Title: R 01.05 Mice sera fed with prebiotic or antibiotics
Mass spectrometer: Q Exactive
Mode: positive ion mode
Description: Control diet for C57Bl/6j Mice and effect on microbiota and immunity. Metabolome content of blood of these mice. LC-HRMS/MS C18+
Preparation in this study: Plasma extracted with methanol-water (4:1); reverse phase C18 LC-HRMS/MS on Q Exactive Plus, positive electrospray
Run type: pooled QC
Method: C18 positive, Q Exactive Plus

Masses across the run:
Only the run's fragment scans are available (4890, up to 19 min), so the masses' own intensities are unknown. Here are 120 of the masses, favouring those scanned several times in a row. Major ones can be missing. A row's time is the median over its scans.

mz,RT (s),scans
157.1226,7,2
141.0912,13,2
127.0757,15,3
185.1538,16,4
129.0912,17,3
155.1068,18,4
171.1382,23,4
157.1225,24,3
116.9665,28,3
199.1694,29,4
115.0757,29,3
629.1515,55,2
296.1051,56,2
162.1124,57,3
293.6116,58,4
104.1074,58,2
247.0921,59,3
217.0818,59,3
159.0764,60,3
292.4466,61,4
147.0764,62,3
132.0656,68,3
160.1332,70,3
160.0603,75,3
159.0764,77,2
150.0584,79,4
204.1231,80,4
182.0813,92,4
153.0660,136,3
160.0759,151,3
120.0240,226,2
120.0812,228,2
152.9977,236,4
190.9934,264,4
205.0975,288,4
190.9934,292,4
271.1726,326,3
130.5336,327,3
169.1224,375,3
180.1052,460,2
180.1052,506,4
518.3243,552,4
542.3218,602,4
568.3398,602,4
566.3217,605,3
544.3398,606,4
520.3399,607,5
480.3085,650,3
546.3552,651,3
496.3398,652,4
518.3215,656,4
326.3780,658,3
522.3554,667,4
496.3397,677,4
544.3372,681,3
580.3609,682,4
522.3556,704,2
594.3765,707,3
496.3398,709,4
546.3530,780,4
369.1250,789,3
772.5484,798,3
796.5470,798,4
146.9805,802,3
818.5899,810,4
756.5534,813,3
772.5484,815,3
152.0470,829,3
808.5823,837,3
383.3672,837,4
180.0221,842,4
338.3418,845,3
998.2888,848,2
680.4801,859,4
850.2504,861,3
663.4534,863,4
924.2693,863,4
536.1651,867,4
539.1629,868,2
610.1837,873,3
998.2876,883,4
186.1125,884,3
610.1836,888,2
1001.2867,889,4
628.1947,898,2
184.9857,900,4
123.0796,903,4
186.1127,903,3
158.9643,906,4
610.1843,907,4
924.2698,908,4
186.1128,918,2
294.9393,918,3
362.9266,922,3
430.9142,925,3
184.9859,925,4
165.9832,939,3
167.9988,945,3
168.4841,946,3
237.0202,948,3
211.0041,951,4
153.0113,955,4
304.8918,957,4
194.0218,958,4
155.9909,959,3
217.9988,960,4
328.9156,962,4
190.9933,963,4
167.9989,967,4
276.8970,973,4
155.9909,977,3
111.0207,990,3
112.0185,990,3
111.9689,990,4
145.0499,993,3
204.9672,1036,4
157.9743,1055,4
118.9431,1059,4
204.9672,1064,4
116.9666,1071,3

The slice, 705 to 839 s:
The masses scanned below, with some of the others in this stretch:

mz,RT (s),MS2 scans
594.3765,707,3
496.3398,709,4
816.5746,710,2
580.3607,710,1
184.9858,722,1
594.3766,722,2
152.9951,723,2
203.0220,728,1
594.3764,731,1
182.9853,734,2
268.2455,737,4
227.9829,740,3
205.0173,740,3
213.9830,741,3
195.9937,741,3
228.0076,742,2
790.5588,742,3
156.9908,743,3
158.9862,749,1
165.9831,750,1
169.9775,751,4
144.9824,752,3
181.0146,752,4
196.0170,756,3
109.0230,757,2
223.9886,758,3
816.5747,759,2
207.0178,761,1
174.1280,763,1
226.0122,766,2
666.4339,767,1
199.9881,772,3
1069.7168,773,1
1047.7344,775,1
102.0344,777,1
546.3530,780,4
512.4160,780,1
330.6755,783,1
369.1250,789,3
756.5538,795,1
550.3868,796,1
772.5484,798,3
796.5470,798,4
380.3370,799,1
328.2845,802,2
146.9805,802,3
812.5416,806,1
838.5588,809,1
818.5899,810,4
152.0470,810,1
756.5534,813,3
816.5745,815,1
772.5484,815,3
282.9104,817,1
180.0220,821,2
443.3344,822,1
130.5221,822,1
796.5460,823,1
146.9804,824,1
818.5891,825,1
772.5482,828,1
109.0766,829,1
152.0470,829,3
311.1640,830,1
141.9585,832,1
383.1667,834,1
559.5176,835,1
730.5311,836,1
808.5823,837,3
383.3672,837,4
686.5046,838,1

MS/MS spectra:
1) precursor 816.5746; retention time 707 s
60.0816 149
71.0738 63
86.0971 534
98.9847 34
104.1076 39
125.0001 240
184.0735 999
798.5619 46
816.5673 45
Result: Ion formula probably C44H83NO10P+. Class: Glycerophospholipids.
Assigned peaks: 60.0816: C3H10N+ | 86.0971: C5H12N+ | 125.0001: C2H6O4P+ | 184.0735: C5H15NO4P+

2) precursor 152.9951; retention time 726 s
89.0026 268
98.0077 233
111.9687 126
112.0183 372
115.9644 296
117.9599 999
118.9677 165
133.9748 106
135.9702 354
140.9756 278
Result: Likely inorganic or metal-containing ion.

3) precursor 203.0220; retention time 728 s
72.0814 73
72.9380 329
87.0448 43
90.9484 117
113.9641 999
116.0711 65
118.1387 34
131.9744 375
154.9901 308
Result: Likely inorganic or metal-containing ion.

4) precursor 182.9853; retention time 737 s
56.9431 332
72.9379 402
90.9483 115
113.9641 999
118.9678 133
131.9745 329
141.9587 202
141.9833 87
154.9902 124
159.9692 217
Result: Likely inorganic or metal-containing ion.

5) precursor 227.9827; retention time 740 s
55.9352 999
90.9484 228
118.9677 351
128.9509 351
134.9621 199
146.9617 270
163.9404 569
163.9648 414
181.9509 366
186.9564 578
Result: Likely inorganic or metal-containing ion.

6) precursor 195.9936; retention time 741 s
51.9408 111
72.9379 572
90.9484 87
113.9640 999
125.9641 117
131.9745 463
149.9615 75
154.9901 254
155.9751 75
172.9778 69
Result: Likely inorganic or metal-containing ion.

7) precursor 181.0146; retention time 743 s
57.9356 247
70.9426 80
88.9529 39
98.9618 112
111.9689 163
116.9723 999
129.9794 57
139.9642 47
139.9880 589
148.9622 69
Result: Likely inorganic or metal-containing ion.

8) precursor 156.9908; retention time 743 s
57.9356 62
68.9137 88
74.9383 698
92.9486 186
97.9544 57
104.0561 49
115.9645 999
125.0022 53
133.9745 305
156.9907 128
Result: Likely inorganic or metal-containing ion.

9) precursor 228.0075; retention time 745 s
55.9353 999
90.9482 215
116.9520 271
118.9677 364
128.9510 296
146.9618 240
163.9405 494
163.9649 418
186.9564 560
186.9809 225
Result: Likely inorganic or metal-containing ion.

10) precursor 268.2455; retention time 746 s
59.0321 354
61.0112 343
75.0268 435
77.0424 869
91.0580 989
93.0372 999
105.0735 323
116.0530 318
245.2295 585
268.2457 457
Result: No confident match or formula.

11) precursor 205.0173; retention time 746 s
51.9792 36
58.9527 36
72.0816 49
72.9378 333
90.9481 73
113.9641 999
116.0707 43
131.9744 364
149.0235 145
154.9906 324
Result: Likely inorganic or metal-containing ion.

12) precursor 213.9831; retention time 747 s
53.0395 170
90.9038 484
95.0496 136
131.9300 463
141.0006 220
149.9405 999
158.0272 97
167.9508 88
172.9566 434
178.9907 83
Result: Likely inorganic or metal-containing ion. This scan alone may not settle the call.

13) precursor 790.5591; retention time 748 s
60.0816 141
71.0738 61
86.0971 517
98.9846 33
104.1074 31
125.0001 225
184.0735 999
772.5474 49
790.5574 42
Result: A weak lead: PC 34:2;O2, C42H80NO10P, [M+H]+.
Assigned peaks: 60.0816: C3H10N+ | 86.0971: C5H12N+ | 125.0001: C2H6O4P+ | 184.0735: C5H15NO4P+ | 790.5574: C42H81NO10P+ (precursor)

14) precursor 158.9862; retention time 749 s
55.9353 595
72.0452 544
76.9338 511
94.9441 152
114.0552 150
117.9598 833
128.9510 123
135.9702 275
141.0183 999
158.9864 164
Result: No confident match or formula.

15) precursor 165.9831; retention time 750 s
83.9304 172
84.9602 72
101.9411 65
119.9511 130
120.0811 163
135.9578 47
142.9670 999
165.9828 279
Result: Likely inorganic or metal-containing ion.

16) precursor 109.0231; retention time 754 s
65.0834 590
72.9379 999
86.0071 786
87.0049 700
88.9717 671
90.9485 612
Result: Likely inorganic or metal-containing ion. This scan alone may not settle the call.

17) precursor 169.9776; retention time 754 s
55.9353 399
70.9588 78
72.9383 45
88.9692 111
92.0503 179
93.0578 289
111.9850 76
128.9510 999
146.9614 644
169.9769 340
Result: Likely inorganic or metal-containing ion.

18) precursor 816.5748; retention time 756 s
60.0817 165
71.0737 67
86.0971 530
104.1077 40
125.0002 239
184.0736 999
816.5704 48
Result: Ion formula probably C44H83NO10P+. Class: Glycerophospholipids.
Assigned peaks: 60.0817: C3H10N+ | 86.0971: C5H12N+ | 125.0002: C2H6O4P+ | 184.0736: C5H15NO4P+ | 816.5704: C44H83NO10P+ (precursor)

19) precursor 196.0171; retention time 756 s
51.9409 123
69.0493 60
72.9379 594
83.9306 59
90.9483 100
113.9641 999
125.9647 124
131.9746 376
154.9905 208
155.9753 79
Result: Likely inorganic or metal-containing ion.

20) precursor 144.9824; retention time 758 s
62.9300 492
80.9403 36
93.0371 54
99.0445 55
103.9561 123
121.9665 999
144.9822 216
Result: Likely inorganic or metal-containing ion.

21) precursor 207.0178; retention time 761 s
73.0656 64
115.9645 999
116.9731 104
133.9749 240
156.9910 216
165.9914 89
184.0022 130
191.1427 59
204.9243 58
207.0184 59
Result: Likely inorganic or metal-containing ion.

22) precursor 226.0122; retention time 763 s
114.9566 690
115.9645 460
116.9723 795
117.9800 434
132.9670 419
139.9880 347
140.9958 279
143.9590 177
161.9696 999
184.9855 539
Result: Likely inorganic or metal-containing ion.

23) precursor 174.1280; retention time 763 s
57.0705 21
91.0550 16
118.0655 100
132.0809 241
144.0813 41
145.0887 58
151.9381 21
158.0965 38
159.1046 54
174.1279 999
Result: [M+H]+ of C12H15N, probably 2,2,4-Trimethyl-1,2-dihydroquinoline, CC1=CC(C)(C)Nc2ccccc21. Class: Quinolines and derivatives.
Ranked candidates for C12H15N [M+H]+: 2,2,4-Trimethyl-1,2-dihydroquinoline, CC1=CC(C)(C)Nc2ccccc21 (86%) | other (14%)
Assigned peaks: 57.0705: C4H9+ | 91.0550: C7H7+ | 118.0655: C8H8N+ | 132.0809: C9H10N+ | 144.0813: C10H10N+ | 145.0887: C10H11N+• | 158.0965: C11H12N+ | 159.1046: C11H13N+• | 174.1279: C12H16N+ (precursor)

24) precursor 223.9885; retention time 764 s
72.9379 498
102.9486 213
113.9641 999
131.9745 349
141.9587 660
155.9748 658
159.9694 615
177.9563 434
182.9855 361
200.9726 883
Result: Likely inorganic or metal-containing ion.

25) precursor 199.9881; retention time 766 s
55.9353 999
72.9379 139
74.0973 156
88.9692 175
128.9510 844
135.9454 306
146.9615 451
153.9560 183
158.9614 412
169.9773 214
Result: Likely inorganic or metal-containing ion.

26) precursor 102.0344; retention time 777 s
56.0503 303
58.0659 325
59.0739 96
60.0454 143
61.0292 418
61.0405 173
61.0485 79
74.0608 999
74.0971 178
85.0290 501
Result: Not annotated.

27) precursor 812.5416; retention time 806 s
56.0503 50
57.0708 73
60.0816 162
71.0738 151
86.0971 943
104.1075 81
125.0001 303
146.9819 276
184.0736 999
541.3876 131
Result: Ion formula probably C42H80NNaO10P+.
Assigned peaks: 56.0503: C3H6N+ | 57.0708: C4H9+ | 60.0816: C3H10N+ | 86.0971: C5H12N+ | 104.1075: C5H14NO+ | 146.9819: C2H5NaO4P+

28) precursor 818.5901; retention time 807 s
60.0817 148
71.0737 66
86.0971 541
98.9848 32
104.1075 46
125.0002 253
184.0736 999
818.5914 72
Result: A weak lead: PC 36:2;O2, C44H84NO10P, [M+H]+.
Assigned peaks: 60.0817: C3H10N+ | 86.0971: C5H12N+ | 104.1075: C5H14NO+ | 125.0002: C2H6O4P+ | 184.0736: C5H15NO4P+ | 818.5914: C44H85NO10P+ (precursor)

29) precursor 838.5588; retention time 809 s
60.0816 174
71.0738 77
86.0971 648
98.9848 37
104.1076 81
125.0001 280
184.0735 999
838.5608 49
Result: Ion formula probably C44H82NNaO10P+. This ion alone may not settle the call.
Assigned peaks: 60.0816: C3H10N+ | 86.0971: C5H12N+ | 104.1076: C5H14NO+ | 838.5608: C44H82NNaO10P+ (precursor)

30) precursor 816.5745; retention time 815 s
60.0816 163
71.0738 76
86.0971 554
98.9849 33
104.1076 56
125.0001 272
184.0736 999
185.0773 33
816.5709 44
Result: Ion formula probably C44H83NO10P+.
Assigned peaks: 60.0816: C3H10N+ | 86.0971: C5H12N+ | 104.1076: C5H14NO+ | 125.0001: C2H6O4P+ | 184.0736: C5H15NO4P+ | 816.5709: C44H83NO10P+ (precursor)

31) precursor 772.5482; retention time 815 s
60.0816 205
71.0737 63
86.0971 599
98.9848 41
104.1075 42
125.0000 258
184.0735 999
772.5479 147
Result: Likely the lipid PC 34:3;O (C42H78NO9P, [M+H]+).
Assigned peaks: 60.0816: C3H10N+ | 86.0971: C5H12N+ | 98.9848: H4O4P+ | 104.1075: C5H14NO+ | 125.0000: C2H6O4P+ | 184.0735: C5H15NO4P+ | 772.5479: C42H79NO9P+ (precursor)

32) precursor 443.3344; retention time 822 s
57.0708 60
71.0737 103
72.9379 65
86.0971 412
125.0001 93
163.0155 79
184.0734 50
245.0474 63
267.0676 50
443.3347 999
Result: Unknown.

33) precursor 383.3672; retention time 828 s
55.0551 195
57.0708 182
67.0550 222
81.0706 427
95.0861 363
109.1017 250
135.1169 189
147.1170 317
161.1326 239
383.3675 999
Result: Ion formula C28H47+; adduct and structure open.
Ranked candidates: Campesterol, CC(C)C(C)CCC(C)C1CCC2C3CC=C4CC(O)CCC4(C)C3CCC12C as [M+H-H2O]+ (26%) | 6alpha-hydroxycampestanol, CC(C)C(C)CCC(C)C1CCC2C3CC(O)C4CC(O)CCC4(C)C3CCC12C as [M+H-2H2O]+ (4%) | other (70%)
Assigned peaks: 55.0551: C4H7+ | 57.0708: C4H9+ | 67.0550: C5H7+ | 81.0706: C6H9+ | 95.0861: C7H11+ | 109.1017: C8H13+ | 135.1169: C10H15+ | 147.1170: C11H15+ | 161.1326: C12H17+ | 383.3675: C28H47+ (precursor)

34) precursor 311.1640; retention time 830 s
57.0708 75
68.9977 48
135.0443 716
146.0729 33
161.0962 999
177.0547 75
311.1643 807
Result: C20H22O3, seen as [M+H]+. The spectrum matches Avobenzone, COc1ccc(C(=O)CC(=O)c2ccc(C(C)(C)C)cc2)cc1 (MSI level 2).
Assigned peaks: 57.0708: C4H9+ | 68.9977: C3HO2+ | 135.0443: C8H7O2+ methylenedioxybenzyl or methoxybenzoyl | 161.0962: C11H13O+ | 177.0547: C10H9O3+ | 311.1643: C20H23O3+ (precursor)

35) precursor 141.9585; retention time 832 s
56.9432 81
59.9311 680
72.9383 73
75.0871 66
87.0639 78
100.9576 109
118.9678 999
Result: Likely inorganic or metal-containing ion.

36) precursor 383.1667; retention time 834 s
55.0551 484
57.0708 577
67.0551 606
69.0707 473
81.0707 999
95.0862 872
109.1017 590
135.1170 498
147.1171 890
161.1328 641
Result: Level 4: C17H28O8 | [M+Na]+.
Assigned peaks: 55.0551: C4H7+ | 57.0708: C4H9+ | 67.0551: C5H7+ | 69.0707: C5H9+ | 81.0707: C6H9+ | 95.0862: C7H11+ | 109.1017: C8H13+ | 135.1170: C10H15+ | 147.1171: C11H15+ | 161.1328: C12H17+

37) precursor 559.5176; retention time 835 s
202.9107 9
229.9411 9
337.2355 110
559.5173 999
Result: Ion formula C34H68N2NaO2+; adduct and structure open. This ion alone may not settle the call.

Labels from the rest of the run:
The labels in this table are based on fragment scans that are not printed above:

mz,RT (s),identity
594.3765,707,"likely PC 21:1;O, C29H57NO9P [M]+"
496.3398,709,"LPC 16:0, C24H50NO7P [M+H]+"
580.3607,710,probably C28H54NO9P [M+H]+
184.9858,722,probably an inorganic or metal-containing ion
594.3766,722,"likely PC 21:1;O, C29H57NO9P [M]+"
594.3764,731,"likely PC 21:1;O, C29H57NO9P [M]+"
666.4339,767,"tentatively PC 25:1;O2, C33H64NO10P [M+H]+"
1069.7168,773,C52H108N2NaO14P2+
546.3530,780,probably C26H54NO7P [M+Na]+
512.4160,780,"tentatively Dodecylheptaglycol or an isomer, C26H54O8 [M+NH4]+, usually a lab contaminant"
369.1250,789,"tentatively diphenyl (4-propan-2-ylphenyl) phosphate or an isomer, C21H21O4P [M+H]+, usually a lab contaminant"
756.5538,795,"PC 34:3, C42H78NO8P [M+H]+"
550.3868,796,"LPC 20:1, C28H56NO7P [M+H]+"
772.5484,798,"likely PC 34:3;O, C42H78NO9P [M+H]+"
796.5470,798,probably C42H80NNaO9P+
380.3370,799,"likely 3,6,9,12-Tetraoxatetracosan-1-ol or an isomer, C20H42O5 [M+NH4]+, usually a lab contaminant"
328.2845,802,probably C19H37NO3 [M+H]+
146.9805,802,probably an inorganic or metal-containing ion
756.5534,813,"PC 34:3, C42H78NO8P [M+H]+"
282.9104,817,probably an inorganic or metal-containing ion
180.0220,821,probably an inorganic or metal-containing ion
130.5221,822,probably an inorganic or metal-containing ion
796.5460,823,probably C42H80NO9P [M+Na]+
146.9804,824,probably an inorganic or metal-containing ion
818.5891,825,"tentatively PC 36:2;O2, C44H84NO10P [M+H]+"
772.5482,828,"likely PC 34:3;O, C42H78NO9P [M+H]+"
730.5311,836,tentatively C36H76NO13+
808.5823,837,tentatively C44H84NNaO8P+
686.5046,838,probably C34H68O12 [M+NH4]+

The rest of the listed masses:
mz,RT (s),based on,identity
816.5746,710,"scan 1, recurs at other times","tentatively C44H83NO10P+ (perhaps background, or a peak's tail)"
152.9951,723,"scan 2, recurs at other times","probably an inorganic or metal-containing ion (perhaps background, or a peak's tail)"
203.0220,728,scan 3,probably an inorganic or metal-containing ion
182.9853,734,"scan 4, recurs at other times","probably an inorganic or metal-containing ion (perhaps background, or a peak's tail)"
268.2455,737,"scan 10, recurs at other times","unknown (perhaps background, or a peak's tail)"
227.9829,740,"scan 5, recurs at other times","probably an inorganic or metal-containing ion (perhaps background, or a peak's tail)"
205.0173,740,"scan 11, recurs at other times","probably an inorganic or metal-containing ion (perhaps background, or a peak's tail)"
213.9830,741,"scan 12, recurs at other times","probably an inorganic or metal-containing ion (perhaps background, or a peak's tail)"
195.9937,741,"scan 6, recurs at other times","probably an inorganic or metal-containing ion (perhaps background, or a peak's tail)"
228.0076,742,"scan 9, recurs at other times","probably an inorganic or metal-containing ion (perhaps background, or a peak's tail)"
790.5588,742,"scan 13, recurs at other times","tentatively PC 34:2;O2, C42H80NO10P [M+H]+ (perhaps background, or a peak's tail)"
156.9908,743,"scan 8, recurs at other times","probably an inorganic or metal-containing ion (perhaps background, or a peak's tail)"
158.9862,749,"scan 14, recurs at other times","unknown (perhaps background, or a peak's tail)"
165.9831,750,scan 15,probably an inorganic or metal-containing ion
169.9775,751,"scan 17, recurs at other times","probably an inorganic or metal-containing ion (perhaps background, or a peak's tail)"
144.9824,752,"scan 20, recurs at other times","probably an inorganic or metal-containing ion (perhaps background, or a peak's tail)"
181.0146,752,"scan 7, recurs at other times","probably an inorganic or metal-containing ion (perhaps background, or a peak's tail)"
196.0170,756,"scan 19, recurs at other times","probably an inorganic or metal-containing ion (perhaps background, or a peak's tail)"
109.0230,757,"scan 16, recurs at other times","probably an inorganic or metal-containing ion (perhaps background, or a peak's tail)"
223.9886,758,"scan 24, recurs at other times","probably an inorganic or metal-containing ion (perhaps background, or a peak's tail)"
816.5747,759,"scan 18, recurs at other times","tentatively C44H83NO10P+ (perhaps background, or a peak's tail)"
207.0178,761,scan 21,probably an inorganic or metal-containing ion
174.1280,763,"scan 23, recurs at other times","likely 2,2,4-Trimethyl-1,2-dihydroquinoline, C12H15N [M+H]+, usually a lab contaminant (perhaps background, or a peak's tail)"
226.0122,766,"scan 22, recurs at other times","probably an inorganic or metal-containing ion (perhaps background, or a peak's tail)"
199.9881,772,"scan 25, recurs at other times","probably an inorganic or metal-containing ion (perhaps background, or a peak's tail)"
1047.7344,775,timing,probably [2M+H]+ of the molecule that gives 546.3530 (C26H54NO7P)
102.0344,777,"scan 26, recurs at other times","unknown (perhaps background, or a peak's tail)"
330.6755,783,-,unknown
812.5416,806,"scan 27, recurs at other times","tentatively C42H80NNaO10P+ (perhaps background, or a peak's tail)"
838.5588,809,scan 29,tentatively C44H82NNaO10P+
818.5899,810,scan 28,"tentatively PC 36:2;O2, C44H84NO10P [M+H]+"
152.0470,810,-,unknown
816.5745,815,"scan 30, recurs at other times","tentatively C44H83NO10P+ (perhaps background, or a peak's tail)"
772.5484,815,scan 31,"likely PC 34:3;O, C42H78NO9P [M+H]+"
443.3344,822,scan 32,unknown
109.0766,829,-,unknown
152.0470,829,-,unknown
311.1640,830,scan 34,"putatively Avobenzone, C20H22O3 [M+H]+"
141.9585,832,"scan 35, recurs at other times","probably an inorganic or metal-containing ion (perhaps background, or a peak's tail)"
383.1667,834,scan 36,probably C17H28O8 [M+Na]+
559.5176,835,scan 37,probably C34H68N2NaO2+
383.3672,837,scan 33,C28H47+

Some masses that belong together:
- At 780 s, 2 masses probably come from one molecule, C26H54NO7P: 546.3530 [M+Na]+ and 1047.7344 [2M+H]+.